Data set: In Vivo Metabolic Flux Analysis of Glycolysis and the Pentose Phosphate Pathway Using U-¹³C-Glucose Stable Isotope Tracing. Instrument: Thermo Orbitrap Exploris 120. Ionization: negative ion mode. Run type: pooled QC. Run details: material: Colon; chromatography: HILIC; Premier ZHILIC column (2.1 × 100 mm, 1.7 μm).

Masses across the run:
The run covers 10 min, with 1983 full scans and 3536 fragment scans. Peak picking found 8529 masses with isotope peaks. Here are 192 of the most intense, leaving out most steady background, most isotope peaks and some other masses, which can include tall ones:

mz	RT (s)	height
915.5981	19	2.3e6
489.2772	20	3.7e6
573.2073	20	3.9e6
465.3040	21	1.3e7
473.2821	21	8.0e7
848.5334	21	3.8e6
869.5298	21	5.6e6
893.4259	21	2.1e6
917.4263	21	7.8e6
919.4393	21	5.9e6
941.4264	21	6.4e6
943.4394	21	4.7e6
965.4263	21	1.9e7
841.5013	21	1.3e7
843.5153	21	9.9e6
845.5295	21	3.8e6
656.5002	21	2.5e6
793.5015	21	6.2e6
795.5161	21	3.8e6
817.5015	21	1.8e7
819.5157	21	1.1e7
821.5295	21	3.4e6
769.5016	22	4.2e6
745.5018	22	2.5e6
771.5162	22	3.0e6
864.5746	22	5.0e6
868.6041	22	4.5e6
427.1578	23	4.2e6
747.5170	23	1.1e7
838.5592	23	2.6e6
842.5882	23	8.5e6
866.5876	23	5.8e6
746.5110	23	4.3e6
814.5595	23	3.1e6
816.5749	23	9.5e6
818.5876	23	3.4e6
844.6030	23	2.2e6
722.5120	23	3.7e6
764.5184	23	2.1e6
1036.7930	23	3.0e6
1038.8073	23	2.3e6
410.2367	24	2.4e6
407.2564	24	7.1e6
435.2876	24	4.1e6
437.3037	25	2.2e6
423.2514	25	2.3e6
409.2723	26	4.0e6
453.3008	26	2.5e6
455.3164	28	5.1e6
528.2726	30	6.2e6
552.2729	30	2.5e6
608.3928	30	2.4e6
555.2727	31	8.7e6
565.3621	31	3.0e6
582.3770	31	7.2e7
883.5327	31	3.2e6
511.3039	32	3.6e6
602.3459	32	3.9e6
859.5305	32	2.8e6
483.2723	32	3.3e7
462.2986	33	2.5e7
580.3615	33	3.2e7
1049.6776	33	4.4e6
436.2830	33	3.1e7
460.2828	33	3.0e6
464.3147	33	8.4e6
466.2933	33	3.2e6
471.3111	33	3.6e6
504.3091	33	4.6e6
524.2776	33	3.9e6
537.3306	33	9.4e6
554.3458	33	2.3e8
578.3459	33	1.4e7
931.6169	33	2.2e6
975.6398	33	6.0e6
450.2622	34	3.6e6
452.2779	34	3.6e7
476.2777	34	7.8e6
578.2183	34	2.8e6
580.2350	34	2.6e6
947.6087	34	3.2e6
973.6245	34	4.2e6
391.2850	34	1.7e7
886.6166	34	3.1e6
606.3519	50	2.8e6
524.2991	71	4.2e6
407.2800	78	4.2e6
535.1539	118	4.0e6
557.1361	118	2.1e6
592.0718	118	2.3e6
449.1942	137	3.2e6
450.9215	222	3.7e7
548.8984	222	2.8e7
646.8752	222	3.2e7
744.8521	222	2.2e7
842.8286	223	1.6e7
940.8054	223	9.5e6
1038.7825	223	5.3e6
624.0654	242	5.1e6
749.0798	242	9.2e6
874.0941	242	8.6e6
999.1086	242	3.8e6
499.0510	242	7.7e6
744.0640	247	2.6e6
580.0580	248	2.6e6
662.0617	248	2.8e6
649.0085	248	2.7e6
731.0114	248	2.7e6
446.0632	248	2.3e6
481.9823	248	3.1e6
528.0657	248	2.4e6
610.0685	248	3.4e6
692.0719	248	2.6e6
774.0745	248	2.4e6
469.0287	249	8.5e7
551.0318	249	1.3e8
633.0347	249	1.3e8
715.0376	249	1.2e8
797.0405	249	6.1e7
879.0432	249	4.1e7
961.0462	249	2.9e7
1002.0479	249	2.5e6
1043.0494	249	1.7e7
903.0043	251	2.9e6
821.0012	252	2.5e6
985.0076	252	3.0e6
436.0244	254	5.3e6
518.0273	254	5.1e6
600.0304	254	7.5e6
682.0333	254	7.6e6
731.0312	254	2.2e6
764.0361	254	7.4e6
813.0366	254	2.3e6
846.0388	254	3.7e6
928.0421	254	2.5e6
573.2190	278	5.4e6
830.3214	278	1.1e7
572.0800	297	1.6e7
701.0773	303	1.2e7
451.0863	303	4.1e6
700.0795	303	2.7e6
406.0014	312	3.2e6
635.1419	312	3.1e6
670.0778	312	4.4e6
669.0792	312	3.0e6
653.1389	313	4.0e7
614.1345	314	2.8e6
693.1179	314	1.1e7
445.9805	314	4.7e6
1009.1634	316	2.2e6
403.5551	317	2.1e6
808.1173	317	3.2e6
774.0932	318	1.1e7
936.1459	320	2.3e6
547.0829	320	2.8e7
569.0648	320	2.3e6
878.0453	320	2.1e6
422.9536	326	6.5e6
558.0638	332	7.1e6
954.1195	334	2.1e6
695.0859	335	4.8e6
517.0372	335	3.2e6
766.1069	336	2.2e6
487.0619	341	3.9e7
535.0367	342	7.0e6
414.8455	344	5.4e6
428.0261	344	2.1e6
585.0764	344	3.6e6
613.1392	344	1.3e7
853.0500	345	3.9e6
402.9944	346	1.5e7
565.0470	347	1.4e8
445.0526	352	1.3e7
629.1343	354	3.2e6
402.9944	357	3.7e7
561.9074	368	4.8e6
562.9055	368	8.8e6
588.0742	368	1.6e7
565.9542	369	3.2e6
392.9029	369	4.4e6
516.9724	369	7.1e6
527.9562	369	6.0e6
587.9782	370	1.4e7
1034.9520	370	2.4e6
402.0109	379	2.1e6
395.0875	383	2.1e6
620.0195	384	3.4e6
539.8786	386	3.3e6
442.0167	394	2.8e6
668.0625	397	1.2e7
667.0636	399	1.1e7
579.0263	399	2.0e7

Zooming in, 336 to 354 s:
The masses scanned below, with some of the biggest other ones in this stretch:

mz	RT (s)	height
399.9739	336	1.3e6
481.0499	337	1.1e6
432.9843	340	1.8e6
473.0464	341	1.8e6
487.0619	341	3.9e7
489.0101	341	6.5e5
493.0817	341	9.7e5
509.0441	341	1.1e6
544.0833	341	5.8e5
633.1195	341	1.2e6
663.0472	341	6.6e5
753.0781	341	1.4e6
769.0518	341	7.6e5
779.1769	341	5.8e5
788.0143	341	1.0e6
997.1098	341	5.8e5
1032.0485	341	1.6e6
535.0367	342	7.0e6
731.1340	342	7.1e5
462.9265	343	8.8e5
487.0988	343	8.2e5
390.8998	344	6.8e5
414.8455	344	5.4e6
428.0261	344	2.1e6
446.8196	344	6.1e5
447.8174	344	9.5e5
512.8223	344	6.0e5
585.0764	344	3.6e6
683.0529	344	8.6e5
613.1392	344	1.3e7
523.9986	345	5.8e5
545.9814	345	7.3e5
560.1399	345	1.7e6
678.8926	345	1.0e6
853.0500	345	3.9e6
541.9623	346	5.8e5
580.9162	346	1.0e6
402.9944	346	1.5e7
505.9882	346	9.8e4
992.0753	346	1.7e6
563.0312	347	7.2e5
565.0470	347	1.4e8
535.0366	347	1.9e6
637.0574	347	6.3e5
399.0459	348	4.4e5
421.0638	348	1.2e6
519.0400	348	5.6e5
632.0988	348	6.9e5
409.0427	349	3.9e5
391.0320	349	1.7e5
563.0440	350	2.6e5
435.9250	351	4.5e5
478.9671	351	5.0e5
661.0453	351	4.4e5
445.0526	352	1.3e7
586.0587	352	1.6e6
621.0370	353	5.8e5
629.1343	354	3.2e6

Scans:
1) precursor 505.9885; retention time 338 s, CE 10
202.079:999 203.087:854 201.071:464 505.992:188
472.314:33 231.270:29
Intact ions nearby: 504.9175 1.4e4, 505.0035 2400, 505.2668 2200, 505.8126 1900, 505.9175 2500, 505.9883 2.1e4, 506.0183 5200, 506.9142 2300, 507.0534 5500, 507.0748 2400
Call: Reads as copper adduct ion (CuC13H18N3O12Cl-).

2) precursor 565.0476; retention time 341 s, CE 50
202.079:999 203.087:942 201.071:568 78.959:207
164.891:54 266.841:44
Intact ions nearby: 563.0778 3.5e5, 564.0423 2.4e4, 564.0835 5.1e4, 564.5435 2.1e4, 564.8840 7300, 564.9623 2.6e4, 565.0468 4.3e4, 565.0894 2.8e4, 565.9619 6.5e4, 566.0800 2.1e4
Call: Likely formula C15H24N2O17P2 ([M-H]-, ion C15H23N2O17P2-). The spectrum may be mixed.
Fragment ions:
m/z 78.959 O3P-

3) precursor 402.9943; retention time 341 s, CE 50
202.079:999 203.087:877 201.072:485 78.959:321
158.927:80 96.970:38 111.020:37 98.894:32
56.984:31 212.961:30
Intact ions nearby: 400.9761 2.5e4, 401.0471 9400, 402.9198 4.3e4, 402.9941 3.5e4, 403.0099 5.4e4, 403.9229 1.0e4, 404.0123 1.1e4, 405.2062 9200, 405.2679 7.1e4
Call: Composition C9H13N2O12P2-; not identified further. Some main peaks are unassigned, so the spectrum may be mixed. The spectrum may be mixed.

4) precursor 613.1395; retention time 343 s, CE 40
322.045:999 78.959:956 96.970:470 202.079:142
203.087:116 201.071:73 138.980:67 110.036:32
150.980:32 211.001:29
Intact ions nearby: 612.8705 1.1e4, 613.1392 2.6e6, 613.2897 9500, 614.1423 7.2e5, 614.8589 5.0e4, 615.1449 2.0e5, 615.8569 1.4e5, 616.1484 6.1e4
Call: [M-H]- of C20H31N4O16P, probably CMP-N-acetyl-beta-neuraminate, CC(=O)NC1C(O)CC(OP(=O)(O)OCC2OC(n3ccc(N)nc3=O)C(O)C2O)(C(=O)O)OC1C(O)C(O)CO.
Fragment ions:
m/z 78.959 O3P- metaphosphate
m/z 96.970 H2O4P- dihydrogen phosphate
m/z 138.980 C2H4O5P-
m/z 322.045 C9H13N3O8P- from *OP(=O)(O)OCC1OC(n2ccc(N)nc2=O)C(O)C1O
Ranked candidates for C20H31N4O16P [M-H]-:
CMP-N-acetyl-beta-neuraminate, CC(=O)NC1C(O)CC(OP(=O)(O)OCC2OC(n3ccc(N)nc3=O)C(O)C2O)(C(=O)O)OC1C(O)C(O)CO: 0.76
other: 0.24

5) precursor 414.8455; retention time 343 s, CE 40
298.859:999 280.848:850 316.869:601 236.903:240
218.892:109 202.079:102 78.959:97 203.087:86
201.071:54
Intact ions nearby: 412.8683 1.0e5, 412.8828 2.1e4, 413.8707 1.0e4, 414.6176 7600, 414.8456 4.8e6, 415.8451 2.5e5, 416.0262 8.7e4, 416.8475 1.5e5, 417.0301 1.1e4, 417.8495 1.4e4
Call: Reads as inorganic or metal-containing ion.

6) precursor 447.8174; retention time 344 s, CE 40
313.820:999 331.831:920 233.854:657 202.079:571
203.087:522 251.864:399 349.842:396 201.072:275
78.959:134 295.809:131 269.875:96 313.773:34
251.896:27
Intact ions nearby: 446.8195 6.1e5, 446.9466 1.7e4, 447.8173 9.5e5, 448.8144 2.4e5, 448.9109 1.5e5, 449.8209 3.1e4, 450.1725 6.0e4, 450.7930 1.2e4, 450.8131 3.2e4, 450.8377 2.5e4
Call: Reads as inorganic or metal-containing ion.

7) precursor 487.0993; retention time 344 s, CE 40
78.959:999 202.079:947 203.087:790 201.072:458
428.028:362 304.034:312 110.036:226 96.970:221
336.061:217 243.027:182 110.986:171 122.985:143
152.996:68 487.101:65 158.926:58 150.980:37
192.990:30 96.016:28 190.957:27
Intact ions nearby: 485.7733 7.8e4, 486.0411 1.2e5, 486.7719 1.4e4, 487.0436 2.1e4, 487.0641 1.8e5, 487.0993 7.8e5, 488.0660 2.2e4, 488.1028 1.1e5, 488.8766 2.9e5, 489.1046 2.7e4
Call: Tentatively Citicoline, C[N+](C)(C)CCOP(=O)(O)OP(=O)([O-])OCC1OC(n2ccc(N)nc2=O)C(O)C1O (C14H26N4O11P2, [M-H]-). Likely class: Pyrimidine nucleotides.
Fragment ions:
m/z 78.959 O3P-
m/z 96.970 H2O4P-
m/z 110.036 C4H4N3O-
m/z 122.985 C2H4O4P-
m/z 152.996 C3H6O5P-
m/z 243.027 C6H12O8P-
m/z 304.034 C9H11N3O7P-
m/z 487.101 C14H25N4O11P2- (precursor)
Ranked candidates for C14H26N4O11P2 [M-H]-:
Citicoline, C[N+](C)(C)CCOP(=O)(O)OP(=O)([O-])OCC1OC(n2ccc(N)nc2=O)C(O)C1O: 0.53
other: 0.47

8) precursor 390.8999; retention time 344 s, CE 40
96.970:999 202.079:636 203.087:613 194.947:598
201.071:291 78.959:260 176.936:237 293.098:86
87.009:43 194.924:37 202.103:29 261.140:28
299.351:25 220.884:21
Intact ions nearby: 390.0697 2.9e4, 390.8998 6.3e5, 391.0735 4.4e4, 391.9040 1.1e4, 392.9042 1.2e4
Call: Reads as salt cluster ion (C4H11O12P2K2-).

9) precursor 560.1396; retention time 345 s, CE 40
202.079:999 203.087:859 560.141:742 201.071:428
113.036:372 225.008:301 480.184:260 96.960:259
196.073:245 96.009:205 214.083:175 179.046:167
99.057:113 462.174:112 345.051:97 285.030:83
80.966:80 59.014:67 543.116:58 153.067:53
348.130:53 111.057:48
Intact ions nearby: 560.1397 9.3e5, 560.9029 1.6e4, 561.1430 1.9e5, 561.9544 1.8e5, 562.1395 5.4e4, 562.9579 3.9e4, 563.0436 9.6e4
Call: Tentative formulas, best first: C18H30N3O15S-, score 0.90. Assuming C18H30N3O15S-: assigned product ions: 480.184 C18H30N3O12-, 462.174 C18H28N3O11-, 348.130 C14H22NO9-, 225.008 C6H9O7S-, 214.083 C8H12N3O4-, 196.073 C8H10N3O3-, 179.046 C8H7N2O3-, 153.067 C7H9N2O2-, 113.036 C4H5N2O2-, 111.057 C5H7N2O-, 99.057 C4H7N2O-, 96.960 HO4S-, 96.009 C4H2NO2-, 80.966 HO3S-, 59.014 C2H3O2-. Neutral losses: SO3 to 480.184.

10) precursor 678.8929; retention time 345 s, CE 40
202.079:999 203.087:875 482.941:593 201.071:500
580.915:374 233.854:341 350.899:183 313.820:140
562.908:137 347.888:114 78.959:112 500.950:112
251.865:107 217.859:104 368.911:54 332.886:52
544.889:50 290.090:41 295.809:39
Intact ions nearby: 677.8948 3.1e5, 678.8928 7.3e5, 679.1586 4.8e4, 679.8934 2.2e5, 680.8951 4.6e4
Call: Reads as inorganic or metal-containing ion.

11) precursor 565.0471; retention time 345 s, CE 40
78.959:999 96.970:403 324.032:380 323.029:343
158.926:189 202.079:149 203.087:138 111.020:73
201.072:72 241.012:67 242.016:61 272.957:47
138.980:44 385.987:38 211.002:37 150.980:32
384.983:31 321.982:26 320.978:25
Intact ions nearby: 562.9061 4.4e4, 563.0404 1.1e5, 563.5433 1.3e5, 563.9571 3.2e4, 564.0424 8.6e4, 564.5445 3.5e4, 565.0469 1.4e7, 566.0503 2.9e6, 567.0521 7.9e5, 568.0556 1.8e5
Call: C15H24N2O17P2, seen as [M-H]-. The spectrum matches Uridine diphosphate glucose, O=c1ccn(C2OC(COP(=O)(O)OP(=O)(O)OC3OC(CO)C(O)C(O)C3O)C(O)C2O)c(=O)[nH]1 (MSI level 2). Isomers are not excluded.
Fragment ions:
m/z 78.959 O3P-
m/z 96.970 H2O4P-
m/z 111.020 C4H3N2O2-
m/z 138.980 C2H4O5P-
m/z 150.980 C3H4O5P-
m/z 211.002 C5H8O7P-
m/z 241.012 C6H10O8P-
m/z 242.016 C5H8NO10-
m/z 272.957 C5H7O9P2-
m/z 320.978 C6H11O11P2-
m/z 321.982 C5H9NO13P-
m/z 323.029 C9H12N2O9P-
m/z 324.032 C14H14O5P2-•

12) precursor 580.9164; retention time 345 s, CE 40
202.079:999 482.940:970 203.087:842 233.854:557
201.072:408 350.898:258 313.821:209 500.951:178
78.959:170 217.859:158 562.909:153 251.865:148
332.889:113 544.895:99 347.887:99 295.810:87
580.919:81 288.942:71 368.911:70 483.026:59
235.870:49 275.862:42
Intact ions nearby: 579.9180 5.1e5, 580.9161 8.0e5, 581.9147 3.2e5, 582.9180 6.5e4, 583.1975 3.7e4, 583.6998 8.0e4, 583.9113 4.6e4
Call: Reads as inorganic or metal-containing ion.

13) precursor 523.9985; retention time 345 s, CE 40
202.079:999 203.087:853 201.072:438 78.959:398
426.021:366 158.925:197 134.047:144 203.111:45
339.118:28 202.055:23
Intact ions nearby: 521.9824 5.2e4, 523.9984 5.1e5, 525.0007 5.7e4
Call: Neutral losses: H3PO4 to 426.021. Fragments with one fitting formula: 134.047 C5H4N5-.

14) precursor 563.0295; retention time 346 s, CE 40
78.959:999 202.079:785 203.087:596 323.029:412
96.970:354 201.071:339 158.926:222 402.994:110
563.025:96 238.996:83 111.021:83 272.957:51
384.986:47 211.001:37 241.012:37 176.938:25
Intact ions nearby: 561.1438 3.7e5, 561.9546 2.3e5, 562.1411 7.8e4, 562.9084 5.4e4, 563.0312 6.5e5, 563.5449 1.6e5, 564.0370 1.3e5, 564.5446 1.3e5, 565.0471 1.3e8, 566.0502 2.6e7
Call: Tentatively O=C1C(O)C(CO)OC(OP(=O)(O)OP(=O)(O)OCC2OC(n3ccc(=O)[nH]c3=O)C(O)C2O)C1O (C15H22N2O17P2, [M-H]-).
Fragment ions:
m/z 78.959 O3P-
m/z 96.970 H2O4P-
m/z 111.021 C4H3N2O2-
m/z 238.996 C6H8O8P-
m/z 272.957 C5H7O9P2-
m/z 323.029 C9H12N2O9P-
m/z 402.994 C13H10NO12P-•
Ranked candidates for C15H22N2O17P2 [M-H]-:
O=C1C(O)C(CO)OC(OP(=O)(O)OP(=O)(O)OCC2OC(n3ccc(=O)[nH]c3=O)C(O)C2O)C1O: 0.64
other: 0.36

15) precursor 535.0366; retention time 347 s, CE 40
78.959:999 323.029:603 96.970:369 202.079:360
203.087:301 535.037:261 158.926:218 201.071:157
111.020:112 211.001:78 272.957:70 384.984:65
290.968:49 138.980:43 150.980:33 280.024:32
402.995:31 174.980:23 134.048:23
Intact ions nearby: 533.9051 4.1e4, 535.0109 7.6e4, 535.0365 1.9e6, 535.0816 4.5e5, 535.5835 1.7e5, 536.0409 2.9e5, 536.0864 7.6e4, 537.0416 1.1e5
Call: [M-H]- of C14H22N2O16P2. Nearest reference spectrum UDP-xylose, O=P(O)(OCC1OC(n2ccc(=O)[nH]c2=O)C(O)C1O)OP(=O)(O)OC1OCC(O)C(O)C1O; the fit is partial, so an isomer is as likely.
Fragment ions:
m/z 78.959 O3P-
m/z 96.970 H2O4P-
m/z 111.020 C4H3N2O2-
m/z 138.980 C2H4O5P-
m/z 150.980 C3H4O5P-
m/z 174.980 C5H4O5P-
m/z 211.001 C5H8O7P-
m/z 272.957 C5H7O9P2-
m/z 290.968 C5H9O10P2-
m/z 323.029 C9H12N2O9P-
m/z 384.984 C9H11N2O11P2-
m/z 535.037 C14H21N2O16P2- (precursor)

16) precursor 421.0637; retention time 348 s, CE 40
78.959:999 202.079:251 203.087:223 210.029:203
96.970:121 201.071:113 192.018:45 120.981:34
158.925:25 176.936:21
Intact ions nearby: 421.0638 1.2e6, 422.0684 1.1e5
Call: Tentative composition C8H19N6O10P2-. Another ion of the same compound would help confirm this.
Fragment ions:
m/z 78.959 O3P-
m/z 96.970 H2O4P-
m/z 192.018 C4H7N3O4P-
m/z 210.029 C4H9N3O5P-

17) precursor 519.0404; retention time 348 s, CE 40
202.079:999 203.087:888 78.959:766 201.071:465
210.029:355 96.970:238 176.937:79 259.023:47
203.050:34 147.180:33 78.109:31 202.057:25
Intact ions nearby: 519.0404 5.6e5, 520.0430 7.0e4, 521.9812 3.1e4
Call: Reads as copper adduct ion (CuC17H23NO12Na-).

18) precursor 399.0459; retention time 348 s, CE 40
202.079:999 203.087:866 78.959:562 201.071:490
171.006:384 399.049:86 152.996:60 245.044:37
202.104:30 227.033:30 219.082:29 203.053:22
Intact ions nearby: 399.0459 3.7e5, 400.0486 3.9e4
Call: Tentative composition C10H17N4O9P2-. Another ion of the same compound would help confirm this.
Fragment ions:
m/z 78.959 O3P-
m/z 152.996 C3H6O5P-
m/z 171.006 C3H8O6P-
m/z 399.049 C10H17N4O9P2- (precursor)

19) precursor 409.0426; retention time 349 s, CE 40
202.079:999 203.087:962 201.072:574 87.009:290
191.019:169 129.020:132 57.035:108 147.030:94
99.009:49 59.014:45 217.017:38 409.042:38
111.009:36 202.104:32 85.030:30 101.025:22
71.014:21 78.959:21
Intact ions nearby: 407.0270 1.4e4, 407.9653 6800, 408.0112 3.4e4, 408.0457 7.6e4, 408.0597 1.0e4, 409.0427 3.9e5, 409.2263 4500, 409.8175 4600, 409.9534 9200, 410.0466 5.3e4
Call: Reads as copper adduct ion (CuC14H20NO9-).

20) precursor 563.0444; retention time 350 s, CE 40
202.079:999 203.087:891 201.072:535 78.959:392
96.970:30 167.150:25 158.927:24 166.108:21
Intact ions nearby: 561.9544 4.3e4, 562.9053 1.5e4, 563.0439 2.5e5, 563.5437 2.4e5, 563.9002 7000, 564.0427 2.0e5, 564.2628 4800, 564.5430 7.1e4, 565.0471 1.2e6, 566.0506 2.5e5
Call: No annotation. The spectrum may be mixed.

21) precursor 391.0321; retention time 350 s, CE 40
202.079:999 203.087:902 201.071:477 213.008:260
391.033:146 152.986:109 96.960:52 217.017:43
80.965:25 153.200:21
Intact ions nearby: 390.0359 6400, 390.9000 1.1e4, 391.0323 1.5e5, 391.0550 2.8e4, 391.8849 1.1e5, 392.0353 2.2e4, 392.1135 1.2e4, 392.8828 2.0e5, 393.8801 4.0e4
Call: Reads as copper adduct ion (CuC14H18NO8-).

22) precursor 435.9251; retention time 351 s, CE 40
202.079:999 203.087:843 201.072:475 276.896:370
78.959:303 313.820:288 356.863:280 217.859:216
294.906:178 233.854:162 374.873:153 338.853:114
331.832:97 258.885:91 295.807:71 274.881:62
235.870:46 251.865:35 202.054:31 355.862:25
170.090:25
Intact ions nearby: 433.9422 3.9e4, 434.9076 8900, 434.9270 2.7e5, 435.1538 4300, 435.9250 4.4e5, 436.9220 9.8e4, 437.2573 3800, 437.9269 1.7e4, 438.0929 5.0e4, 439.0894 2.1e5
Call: Reads as inorganic or metal-containing ion.

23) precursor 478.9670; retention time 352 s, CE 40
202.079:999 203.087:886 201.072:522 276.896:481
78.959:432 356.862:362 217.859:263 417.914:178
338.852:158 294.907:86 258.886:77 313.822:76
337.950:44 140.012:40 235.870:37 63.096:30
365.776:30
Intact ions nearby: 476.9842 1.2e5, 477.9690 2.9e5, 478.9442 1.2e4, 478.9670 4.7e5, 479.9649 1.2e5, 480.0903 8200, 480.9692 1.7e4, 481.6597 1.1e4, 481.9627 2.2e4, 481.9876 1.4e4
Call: Reads as inorganic or metal-containing ion.

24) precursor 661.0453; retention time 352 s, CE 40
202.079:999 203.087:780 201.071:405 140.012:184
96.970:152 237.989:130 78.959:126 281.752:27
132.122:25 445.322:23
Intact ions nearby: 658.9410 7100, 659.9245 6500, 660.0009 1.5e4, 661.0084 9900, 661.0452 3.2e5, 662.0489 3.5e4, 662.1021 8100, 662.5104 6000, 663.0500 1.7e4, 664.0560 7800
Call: Tentative formulas, best first: C24H22O20P-, score 0.34.

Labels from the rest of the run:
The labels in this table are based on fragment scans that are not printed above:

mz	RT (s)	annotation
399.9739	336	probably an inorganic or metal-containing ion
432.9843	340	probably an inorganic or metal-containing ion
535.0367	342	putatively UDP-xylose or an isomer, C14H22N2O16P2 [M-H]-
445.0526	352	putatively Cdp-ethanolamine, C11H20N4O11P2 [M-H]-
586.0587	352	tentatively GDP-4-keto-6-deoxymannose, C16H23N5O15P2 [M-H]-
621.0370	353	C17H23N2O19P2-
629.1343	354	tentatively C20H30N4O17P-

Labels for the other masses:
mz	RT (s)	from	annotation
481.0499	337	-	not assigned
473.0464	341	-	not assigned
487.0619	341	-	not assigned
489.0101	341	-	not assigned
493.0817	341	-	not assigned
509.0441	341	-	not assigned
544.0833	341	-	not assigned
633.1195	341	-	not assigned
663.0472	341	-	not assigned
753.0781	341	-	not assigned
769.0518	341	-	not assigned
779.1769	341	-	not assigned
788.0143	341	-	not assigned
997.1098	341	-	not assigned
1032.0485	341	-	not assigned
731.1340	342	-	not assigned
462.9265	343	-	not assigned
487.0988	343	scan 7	tentatively Citicoline, C14H26N4O11P2 [M-H]-
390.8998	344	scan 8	probably a salt cluster ion
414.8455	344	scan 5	probably an inorganic or metal-containing ion
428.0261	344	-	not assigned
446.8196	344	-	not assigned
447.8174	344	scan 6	probably an inorganic or metal-containing ion
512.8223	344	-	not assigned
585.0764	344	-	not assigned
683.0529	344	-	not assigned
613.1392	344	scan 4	likely CMP-N-acetyl-beta-neuraminate, C20H31N4O16P [M-H]-
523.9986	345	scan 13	not assigned
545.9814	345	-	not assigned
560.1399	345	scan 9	not assigned
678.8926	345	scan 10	probably an inorganic or metal-containing ion
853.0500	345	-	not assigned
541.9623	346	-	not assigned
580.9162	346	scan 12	probably an inorganic or metal-containing ion
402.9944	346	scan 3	probably C9H13N2O12P2- (the spectrum may be mixed)
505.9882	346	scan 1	probably a copper adduct ion
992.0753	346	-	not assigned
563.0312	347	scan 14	tentatively O=C1C(O)C(CO)OC(OP(=O)(O)OP(=O)(O)OCC2OC(n3ccc(=O)[nH]c3=O)C(O)C2O)C1O, C15H22N2O17P2 [M-H]-
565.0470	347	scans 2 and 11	putatively Uridine diphosphate glucose or an isomer, C15H24N2O17P2 [M-H]-
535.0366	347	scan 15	tentatively UDP-xylose or an isomer, C14H22N2O16P2 [M-H]-
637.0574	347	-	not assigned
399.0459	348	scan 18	tentatively C10H17N4O9P2-
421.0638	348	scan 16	tentatively C8H19N6O10P2-
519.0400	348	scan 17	probably a copper adduct ion
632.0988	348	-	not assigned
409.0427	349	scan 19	probably a copper adduct ion
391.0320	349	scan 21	probably a copper adduct ion
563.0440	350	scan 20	not assigned
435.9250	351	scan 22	probably an inorganic or metal-containing ion
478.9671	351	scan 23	probably an inorganic or metal-containing ion
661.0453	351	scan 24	not assigned